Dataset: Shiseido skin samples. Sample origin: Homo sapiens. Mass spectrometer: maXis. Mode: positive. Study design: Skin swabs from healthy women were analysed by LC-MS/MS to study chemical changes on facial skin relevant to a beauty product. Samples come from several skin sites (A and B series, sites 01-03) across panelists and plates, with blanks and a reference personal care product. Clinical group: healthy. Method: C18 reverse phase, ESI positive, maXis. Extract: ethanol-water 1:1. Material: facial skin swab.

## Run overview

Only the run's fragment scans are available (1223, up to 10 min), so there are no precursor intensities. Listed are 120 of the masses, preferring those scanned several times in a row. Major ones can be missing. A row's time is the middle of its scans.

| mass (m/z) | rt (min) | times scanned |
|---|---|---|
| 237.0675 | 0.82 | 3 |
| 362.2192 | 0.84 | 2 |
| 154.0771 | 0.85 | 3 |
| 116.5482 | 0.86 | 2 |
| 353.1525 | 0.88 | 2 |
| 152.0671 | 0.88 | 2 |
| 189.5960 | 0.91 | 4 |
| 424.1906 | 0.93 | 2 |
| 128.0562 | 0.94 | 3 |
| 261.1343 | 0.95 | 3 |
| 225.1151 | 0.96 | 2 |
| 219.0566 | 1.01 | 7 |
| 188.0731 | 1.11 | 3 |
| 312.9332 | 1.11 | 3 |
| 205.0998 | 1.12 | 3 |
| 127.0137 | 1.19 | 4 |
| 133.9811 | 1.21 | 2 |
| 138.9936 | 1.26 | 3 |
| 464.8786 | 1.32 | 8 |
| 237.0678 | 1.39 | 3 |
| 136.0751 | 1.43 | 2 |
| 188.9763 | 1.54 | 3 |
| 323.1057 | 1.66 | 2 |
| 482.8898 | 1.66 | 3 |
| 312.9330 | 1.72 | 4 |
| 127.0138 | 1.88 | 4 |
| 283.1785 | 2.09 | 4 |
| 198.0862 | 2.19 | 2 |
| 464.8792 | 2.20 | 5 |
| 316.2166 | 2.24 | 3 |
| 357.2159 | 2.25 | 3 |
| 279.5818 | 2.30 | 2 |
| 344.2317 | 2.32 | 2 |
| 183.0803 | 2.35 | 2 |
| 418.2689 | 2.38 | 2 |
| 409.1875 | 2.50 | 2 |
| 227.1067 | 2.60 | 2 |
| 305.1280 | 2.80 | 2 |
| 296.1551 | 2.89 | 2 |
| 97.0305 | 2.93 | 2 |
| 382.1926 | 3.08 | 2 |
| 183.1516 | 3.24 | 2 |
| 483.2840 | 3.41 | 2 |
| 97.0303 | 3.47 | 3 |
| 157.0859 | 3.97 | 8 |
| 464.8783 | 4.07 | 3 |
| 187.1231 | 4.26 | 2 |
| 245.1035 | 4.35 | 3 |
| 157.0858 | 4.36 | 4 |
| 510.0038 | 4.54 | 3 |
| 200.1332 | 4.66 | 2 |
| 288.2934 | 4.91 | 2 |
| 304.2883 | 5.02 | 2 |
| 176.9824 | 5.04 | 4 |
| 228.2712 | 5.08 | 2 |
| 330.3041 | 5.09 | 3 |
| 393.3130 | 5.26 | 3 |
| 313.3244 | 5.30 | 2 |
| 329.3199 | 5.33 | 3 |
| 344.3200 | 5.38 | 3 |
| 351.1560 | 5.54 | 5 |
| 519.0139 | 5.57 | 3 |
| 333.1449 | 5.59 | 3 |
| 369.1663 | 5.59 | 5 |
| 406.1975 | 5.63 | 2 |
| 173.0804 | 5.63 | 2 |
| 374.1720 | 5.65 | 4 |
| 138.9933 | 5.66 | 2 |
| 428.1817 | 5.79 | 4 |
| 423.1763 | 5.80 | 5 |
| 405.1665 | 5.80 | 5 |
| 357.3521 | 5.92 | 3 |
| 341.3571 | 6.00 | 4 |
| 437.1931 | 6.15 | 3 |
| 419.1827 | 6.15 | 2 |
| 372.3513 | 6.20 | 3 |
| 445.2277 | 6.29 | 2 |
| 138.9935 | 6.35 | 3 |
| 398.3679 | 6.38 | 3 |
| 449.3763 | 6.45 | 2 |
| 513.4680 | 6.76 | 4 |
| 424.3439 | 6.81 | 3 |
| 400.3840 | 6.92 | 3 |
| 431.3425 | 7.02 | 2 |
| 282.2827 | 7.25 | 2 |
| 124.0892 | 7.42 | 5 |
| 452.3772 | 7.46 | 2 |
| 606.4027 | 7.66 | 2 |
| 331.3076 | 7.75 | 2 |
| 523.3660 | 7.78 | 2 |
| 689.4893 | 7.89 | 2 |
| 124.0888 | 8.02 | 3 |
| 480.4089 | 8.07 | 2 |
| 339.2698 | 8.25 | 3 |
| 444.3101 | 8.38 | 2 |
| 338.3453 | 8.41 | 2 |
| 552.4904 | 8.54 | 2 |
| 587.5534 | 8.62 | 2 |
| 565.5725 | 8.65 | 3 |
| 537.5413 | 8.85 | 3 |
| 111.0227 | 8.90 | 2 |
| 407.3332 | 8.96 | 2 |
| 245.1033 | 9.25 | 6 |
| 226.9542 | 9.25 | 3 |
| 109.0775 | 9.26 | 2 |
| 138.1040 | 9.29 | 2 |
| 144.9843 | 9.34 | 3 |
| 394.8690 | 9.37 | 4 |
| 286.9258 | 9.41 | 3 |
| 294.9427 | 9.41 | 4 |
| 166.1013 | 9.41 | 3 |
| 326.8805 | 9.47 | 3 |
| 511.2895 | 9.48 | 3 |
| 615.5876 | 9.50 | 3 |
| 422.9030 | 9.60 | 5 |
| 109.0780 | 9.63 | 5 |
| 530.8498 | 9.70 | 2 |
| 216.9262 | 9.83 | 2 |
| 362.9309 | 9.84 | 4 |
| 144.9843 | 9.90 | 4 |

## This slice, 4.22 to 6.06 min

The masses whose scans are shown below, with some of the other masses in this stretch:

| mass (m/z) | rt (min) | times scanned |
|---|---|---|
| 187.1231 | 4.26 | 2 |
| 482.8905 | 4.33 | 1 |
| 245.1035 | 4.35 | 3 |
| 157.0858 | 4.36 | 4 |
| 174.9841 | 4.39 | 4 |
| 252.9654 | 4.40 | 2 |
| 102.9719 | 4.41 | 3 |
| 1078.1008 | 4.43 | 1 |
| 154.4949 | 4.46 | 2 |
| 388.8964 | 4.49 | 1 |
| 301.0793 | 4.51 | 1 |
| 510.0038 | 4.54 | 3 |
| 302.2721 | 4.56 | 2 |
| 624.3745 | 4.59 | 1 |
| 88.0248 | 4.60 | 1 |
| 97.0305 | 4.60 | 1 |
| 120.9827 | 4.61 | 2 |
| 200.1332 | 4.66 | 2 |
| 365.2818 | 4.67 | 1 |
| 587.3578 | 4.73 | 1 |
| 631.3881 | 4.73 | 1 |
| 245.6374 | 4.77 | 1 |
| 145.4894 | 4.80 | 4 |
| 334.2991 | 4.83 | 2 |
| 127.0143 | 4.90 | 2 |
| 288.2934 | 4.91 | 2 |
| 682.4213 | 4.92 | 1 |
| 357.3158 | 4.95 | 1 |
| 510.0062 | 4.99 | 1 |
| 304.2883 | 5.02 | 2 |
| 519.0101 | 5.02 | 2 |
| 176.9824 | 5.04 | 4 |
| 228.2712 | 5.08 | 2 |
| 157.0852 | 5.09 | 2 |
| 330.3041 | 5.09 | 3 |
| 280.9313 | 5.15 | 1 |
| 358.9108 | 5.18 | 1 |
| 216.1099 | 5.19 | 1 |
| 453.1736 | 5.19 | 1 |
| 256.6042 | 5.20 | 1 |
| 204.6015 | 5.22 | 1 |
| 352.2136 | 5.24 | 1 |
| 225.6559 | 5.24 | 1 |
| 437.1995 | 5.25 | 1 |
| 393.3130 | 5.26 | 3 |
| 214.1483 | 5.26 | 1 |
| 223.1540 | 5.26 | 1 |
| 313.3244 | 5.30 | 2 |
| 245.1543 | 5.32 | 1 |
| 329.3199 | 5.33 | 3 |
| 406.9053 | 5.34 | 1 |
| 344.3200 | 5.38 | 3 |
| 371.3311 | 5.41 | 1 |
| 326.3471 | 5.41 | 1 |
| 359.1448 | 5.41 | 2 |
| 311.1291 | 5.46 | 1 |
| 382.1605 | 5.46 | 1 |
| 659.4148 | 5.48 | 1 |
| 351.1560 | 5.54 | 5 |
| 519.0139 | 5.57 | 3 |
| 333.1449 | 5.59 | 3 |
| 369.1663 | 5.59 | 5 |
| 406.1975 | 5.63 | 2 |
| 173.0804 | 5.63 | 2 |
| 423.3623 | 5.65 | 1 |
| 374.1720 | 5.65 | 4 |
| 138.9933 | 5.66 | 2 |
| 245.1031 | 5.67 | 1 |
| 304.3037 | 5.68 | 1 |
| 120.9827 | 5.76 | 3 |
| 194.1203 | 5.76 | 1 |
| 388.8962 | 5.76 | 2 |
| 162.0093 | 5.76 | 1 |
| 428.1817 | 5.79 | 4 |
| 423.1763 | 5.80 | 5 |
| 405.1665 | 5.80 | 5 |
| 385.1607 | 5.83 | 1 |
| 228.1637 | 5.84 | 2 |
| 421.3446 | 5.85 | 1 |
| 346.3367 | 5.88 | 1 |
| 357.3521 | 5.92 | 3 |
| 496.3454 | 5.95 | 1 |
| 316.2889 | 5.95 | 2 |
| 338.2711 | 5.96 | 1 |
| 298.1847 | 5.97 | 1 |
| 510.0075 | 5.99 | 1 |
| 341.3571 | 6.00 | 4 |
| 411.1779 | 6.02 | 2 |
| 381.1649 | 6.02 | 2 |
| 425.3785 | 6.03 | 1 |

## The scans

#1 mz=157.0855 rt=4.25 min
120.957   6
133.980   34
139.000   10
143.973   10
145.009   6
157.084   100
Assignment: Best ion formula, uncertain: C6H14NaO3+. This scan alone may not settle the call.

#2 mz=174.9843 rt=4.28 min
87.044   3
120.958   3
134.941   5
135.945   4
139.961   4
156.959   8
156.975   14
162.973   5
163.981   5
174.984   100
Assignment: Likely inorganic or metal-containing ion. This scan alone may not settle the call. (p = 0.77)

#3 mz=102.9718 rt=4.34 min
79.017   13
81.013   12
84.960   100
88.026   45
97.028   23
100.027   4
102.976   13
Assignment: Likely inorganic or metal-containing ion. This scan alone may not settle the call. (p = 0.78)

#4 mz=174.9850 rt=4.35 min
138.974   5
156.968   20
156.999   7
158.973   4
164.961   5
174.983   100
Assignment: Likely inorganic or metal-containing ion. This scan alone may not settle the call. (p = 0.70)

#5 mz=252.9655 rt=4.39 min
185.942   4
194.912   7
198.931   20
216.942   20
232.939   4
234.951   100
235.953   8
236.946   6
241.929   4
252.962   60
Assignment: Likely inorganic or metal-containing ion. (p = 0.80)

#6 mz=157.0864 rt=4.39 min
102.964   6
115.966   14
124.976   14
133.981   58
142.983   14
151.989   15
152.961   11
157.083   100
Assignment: Likely inorganic or metal-containing ion. (p = 0.80)

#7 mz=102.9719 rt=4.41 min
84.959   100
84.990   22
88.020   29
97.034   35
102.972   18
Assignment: Likely inorganic or metal-containing ion. This scan alone may not settle the call. (p = 0.78)

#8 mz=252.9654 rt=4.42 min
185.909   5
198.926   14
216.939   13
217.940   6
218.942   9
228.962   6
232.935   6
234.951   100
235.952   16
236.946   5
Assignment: Likely inorganic or metal-containing ion. (p = 0.80)

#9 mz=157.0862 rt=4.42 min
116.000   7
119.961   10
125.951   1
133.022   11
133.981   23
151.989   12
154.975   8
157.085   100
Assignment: Likely inorganic or metal-containing ion. This scan alone may not settle the call. (p = 0.77)

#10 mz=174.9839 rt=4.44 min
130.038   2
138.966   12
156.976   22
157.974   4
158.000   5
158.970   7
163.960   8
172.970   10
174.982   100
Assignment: Likely inorganic or metal-containing ion. (p = 0.80)

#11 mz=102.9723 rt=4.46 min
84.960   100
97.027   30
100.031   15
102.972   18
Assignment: Likely inorganic or metal-containing ion. This scan alone may not settle the call. (p = 0.78)

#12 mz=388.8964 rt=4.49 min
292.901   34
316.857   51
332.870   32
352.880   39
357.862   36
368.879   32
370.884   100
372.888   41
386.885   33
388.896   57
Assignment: Neutral losses: H2O to 370.884. No confident formula. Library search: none.

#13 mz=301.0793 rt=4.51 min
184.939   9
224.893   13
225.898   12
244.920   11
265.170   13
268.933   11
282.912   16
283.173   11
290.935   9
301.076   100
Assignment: Best ion formula, uncertain: C18H15NaOP+. This ion alone may not settle the call.

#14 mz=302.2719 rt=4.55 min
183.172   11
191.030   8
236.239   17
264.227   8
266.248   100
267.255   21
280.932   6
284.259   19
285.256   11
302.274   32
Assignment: A weak lead: SPB 17:1;O3, C17H35NO3, [M+H]+. (p = 0.64).
Assigned peaks: 284.259: C17H34NO2+; 266.248: C17H32NO+; 236.239: C16H30N+; 183.172: C12H23O+

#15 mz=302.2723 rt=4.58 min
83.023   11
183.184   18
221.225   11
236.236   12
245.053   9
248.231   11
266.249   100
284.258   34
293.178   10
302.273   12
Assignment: Best ion formula, uncertain: C17H36NO3+. This scan alone may not settle the call. (p = 0.75).
Assigned peaks: 284.258: C17H34NO2+; 266.249: C17H32NO+; 236.236: C16H30N+; 221.225: C16H29+

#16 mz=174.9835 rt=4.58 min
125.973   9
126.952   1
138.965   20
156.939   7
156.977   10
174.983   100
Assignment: Likely inorganic or metal-containing ion. This scan alone may not settle the call. (p = 0.78)

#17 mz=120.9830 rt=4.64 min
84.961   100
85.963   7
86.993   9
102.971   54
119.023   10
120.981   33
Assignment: Likely inorganic or metal-containing ion. This scan alone may not settle the call. (p = 0.74)

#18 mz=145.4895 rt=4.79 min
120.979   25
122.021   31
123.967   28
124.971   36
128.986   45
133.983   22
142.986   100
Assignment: Likely inorganic or metal-containing ion. This scan alone may not settle the call. (p = 0.69)

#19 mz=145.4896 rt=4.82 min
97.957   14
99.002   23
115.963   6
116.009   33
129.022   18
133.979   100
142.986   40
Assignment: Likely inorganic or metal-containing ion. (p = 0.80)

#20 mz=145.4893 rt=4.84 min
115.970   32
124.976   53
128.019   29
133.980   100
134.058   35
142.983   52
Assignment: Likely inorganic or metal-containing ion. (p = 0.80)

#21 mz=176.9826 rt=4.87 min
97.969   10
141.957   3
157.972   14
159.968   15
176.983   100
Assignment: Likely inorganic or metal-containing ion. This scan alone may not settle the call. (p = 0.74)

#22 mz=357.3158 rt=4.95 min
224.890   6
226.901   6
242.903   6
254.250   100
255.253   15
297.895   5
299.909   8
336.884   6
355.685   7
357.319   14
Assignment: Best ion formula, uncertain: C20H41N2O3+. This scan alone may not settle the call. (p = 0.77).
Assigned peaks: 254.250: C16H32NO+
Candidates for C20H40N2O3 [M+H]+, with the chance of each: carboxymethyl-dimethyl-[3-(tridecanoylamino)propyl]azanium, CCCCCCCCCCCCC(=O)NCCC[N+](C)(C)CC(=O)[O-] 36%; other 64%

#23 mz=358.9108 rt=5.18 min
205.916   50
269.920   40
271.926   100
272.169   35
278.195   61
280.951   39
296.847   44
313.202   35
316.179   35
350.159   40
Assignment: No confident formula. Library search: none.

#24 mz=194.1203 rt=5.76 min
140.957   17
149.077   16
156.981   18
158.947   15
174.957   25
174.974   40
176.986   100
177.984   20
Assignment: Likely inorganic or metal-containing ion. This scan alone may not settle the call. (p = 0.76)

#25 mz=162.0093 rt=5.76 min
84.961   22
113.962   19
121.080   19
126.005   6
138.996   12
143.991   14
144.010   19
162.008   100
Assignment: Likely inorganic or metal-containing ion. This scan alone may not settle the call. (p = 0.65)

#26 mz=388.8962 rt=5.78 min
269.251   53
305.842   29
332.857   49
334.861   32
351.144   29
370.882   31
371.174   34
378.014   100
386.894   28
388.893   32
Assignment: No confident formula. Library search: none.

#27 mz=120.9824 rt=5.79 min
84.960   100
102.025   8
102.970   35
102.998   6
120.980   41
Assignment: Likely inorganic or metal-containing ion. This scan alone may not settle the call. (p = 0.69)

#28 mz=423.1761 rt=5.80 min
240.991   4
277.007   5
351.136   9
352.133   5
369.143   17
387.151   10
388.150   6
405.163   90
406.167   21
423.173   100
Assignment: Neutral losses: H2O to 405.163, 3 H2O to 369.143. No confident formula. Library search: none.

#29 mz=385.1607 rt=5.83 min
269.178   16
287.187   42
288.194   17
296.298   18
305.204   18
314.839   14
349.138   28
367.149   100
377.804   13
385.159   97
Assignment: Best ion formula, uncertain: C20H26NaO6+.

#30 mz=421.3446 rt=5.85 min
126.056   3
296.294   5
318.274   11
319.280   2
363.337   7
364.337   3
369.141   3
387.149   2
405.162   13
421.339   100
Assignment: Composition C23H46N2NaO3+; not identified further. This ion alone may not settle the call.

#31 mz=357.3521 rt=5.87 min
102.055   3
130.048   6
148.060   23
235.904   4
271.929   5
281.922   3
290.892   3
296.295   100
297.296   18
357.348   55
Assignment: Best ion formula, uncertain: C21H45N2O2+. This scan alone may not settle the call. (p = 0.62).
Assigned peaks: 357.348: C21H45N2O2+ (precursor); 296.295: C19H38NO+
Candidates for C21H44N2O2 [M+H]+, with the chance of each: 3-(hexadecanoylamino)-N,N-dimethylpropan-1-amine oxide, CCCCCCCCCCCCCCCC(=O)NCCC[N+](C)(C)[O-] 23%; other 77%

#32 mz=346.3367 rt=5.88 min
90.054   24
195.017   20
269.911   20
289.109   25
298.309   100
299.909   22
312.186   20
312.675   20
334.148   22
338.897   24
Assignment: No confident formula. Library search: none.

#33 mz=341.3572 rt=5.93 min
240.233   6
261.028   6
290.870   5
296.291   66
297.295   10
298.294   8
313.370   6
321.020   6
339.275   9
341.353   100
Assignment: Best ion formula, uncertain: C21H45N2O+. This scan alone may not settle the call.

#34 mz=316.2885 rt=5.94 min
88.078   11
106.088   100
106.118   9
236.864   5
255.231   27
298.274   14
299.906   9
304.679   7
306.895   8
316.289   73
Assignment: Ranked ion formulas (unconfirmed): C18H38NO3+ 0.20. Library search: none.

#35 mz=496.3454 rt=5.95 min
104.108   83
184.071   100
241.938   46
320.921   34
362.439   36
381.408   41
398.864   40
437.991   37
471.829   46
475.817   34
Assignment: Best ion formula, uncertain: C24H51NO7P+. This scan alone may not settle the call. Much of the strong signal is not assigned to this ion.

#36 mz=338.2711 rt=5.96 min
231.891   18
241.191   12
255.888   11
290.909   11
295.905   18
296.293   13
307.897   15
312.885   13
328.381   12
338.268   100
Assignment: Best ion formula, uncertain: C20H36NO3+. This scan alone may not settle the call.

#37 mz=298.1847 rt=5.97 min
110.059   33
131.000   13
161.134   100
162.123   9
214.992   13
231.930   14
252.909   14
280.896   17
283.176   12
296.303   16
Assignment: Ranked ion formulas (unconfirmed): C16H28NO2S+ 0.12; C12H28NO7+ 0.09. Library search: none.

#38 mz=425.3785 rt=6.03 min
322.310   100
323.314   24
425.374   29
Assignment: Tentatively CCCCCCCCC=CCCCCCCCC(=O)NCCC[N+](C)(C)CC(=O)[O-] or a related isomer (C25H48N2O3, [M+H]+). (p = 0.69).
Assigned peaks: 425.374: C25H49N2O3+ (precursor); 322.310: C21H40NO+

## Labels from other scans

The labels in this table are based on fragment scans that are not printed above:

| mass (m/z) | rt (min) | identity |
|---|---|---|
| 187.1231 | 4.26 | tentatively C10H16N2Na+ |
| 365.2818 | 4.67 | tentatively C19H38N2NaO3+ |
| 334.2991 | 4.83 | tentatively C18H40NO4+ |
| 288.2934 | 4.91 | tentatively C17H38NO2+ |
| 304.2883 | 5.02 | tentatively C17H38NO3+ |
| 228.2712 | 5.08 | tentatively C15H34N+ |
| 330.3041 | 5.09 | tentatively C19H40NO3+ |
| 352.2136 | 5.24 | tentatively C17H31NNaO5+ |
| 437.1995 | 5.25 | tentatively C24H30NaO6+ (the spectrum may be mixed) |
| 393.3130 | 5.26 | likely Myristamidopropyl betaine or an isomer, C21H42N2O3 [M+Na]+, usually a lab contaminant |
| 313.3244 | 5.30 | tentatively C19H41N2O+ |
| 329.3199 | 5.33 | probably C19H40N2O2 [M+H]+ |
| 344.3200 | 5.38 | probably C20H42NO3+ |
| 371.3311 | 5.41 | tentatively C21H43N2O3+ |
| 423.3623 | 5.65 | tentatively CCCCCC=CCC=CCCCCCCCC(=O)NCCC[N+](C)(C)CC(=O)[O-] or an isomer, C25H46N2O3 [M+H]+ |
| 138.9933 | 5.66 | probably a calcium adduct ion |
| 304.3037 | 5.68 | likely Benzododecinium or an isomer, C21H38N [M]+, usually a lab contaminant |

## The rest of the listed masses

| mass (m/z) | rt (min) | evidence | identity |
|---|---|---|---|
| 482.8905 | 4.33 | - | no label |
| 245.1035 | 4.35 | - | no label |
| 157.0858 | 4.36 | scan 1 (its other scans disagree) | tentatively C6H14NaO3+ |
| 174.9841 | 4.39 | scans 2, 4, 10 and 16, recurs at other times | probably an inorganic or metal-containing ion (perhaps background, or a peak's tail) |
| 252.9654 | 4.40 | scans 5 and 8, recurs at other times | probably an inorganic or metal-containing ion (perhaps background, or a peak's tail) |
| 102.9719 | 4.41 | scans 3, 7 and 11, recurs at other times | probably an inorganic or metal-containing ion (perhaps background, or a peak's tail) |
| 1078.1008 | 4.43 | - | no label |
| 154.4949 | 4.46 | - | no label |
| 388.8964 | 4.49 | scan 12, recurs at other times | no label (perhaps background, or a peak's tail) |
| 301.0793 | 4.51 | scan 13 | tentatively C18H15NaOP+ |
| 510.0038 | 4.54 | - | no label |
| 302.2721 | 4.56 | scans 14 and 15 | tentatively SPB 17:1;O3, C17H35NO3 [M+H]+ |
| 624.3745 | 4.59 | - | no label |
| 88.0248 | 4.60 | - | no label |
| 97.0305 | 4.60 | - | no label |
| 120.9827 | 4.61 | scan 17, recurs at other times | probably an inorganic or metal-containing ion (perhaps background, or a peak's tail) |
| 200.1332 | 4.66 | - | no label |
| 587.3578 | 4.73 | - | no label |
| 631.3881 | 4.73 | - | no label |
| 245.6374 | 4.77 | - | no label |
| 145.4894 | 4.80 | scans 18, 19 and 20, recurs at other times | probably an inorganic or metal-containing ion (perhaps background, or a peak's tail) |
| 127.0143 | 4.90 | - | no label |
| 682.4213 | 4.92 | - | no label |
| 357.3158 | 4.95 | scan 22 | tentatively C20H41N2O3+ |
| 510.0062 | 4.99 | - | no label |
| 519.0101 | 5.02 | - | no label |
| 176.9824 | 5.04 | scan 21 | probably an inorganic or metal-containing ion |
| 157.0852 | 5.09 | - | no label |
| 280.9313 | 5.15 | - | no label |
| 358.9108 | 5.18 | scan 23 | no label |
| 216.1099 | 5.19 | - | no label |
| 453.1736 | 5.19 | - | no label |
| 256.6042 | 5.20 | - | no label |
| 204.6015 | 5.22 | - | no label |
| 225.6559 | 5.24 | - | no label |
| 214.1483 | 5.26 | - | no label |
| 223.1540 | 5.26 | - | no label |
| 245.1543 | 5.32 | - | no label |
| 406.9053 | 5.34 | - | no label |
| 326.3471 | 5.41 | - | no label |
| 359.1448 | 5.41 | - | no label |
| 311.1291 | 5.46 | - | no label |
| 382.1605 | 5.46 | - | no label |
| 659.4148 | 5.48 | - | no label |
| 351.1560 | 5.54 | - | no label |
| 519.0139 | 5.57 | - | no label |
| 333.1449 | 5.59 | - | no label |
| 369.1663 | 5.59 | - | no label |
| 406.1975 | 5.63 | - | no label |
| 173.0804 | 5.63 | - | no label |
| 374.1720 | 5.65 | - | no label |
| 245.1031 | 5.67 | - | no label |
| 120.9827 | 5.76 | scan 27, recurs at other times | probably an inorganic or metal-containing ion (perhaps background, or a peak's tail) |
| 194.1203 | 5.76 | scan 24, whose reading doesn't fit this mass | no label |
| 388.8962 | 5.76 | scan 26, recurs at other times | no label (perhaps background, or a peak's tail) |
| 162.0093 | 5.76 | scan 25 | probably an inorganic or metal-containing ion |
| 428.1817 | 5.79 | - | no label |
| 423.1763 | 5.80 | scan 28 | no label |
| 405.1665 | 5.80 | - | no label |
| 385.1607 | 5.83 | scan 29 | tentatively C20H26NaO6+ |
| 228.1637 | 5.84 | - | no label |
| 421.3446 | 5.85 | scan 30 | probably C23H46N2NaO3+ |
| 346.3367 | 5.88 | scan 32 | no label |
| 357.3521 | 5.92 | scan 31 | tentatively C21H45N2O2+ |
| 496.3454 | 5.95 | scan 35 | tentatively C24H51NO7P+ (the spectrum may be mixed) |
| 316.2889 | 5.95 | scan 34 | no label |
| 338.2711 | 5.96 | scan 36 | tentatively C20H36NO3+ |
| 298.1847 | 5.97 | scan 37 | no label |
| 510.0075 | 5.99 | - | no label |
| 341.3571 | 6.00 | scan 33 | tentatively C21H45N2O+ |
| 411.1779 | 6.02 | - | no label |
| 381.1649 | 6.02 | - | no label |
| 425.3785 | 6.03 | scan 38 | tentatively CCCCCCCCC=CCCCCCCCC(=O)NCCC[N+](C)(C)CC(=O)[O-] or an isomer, C25H48N2O3 [M+H]+, usually a lab contaminant |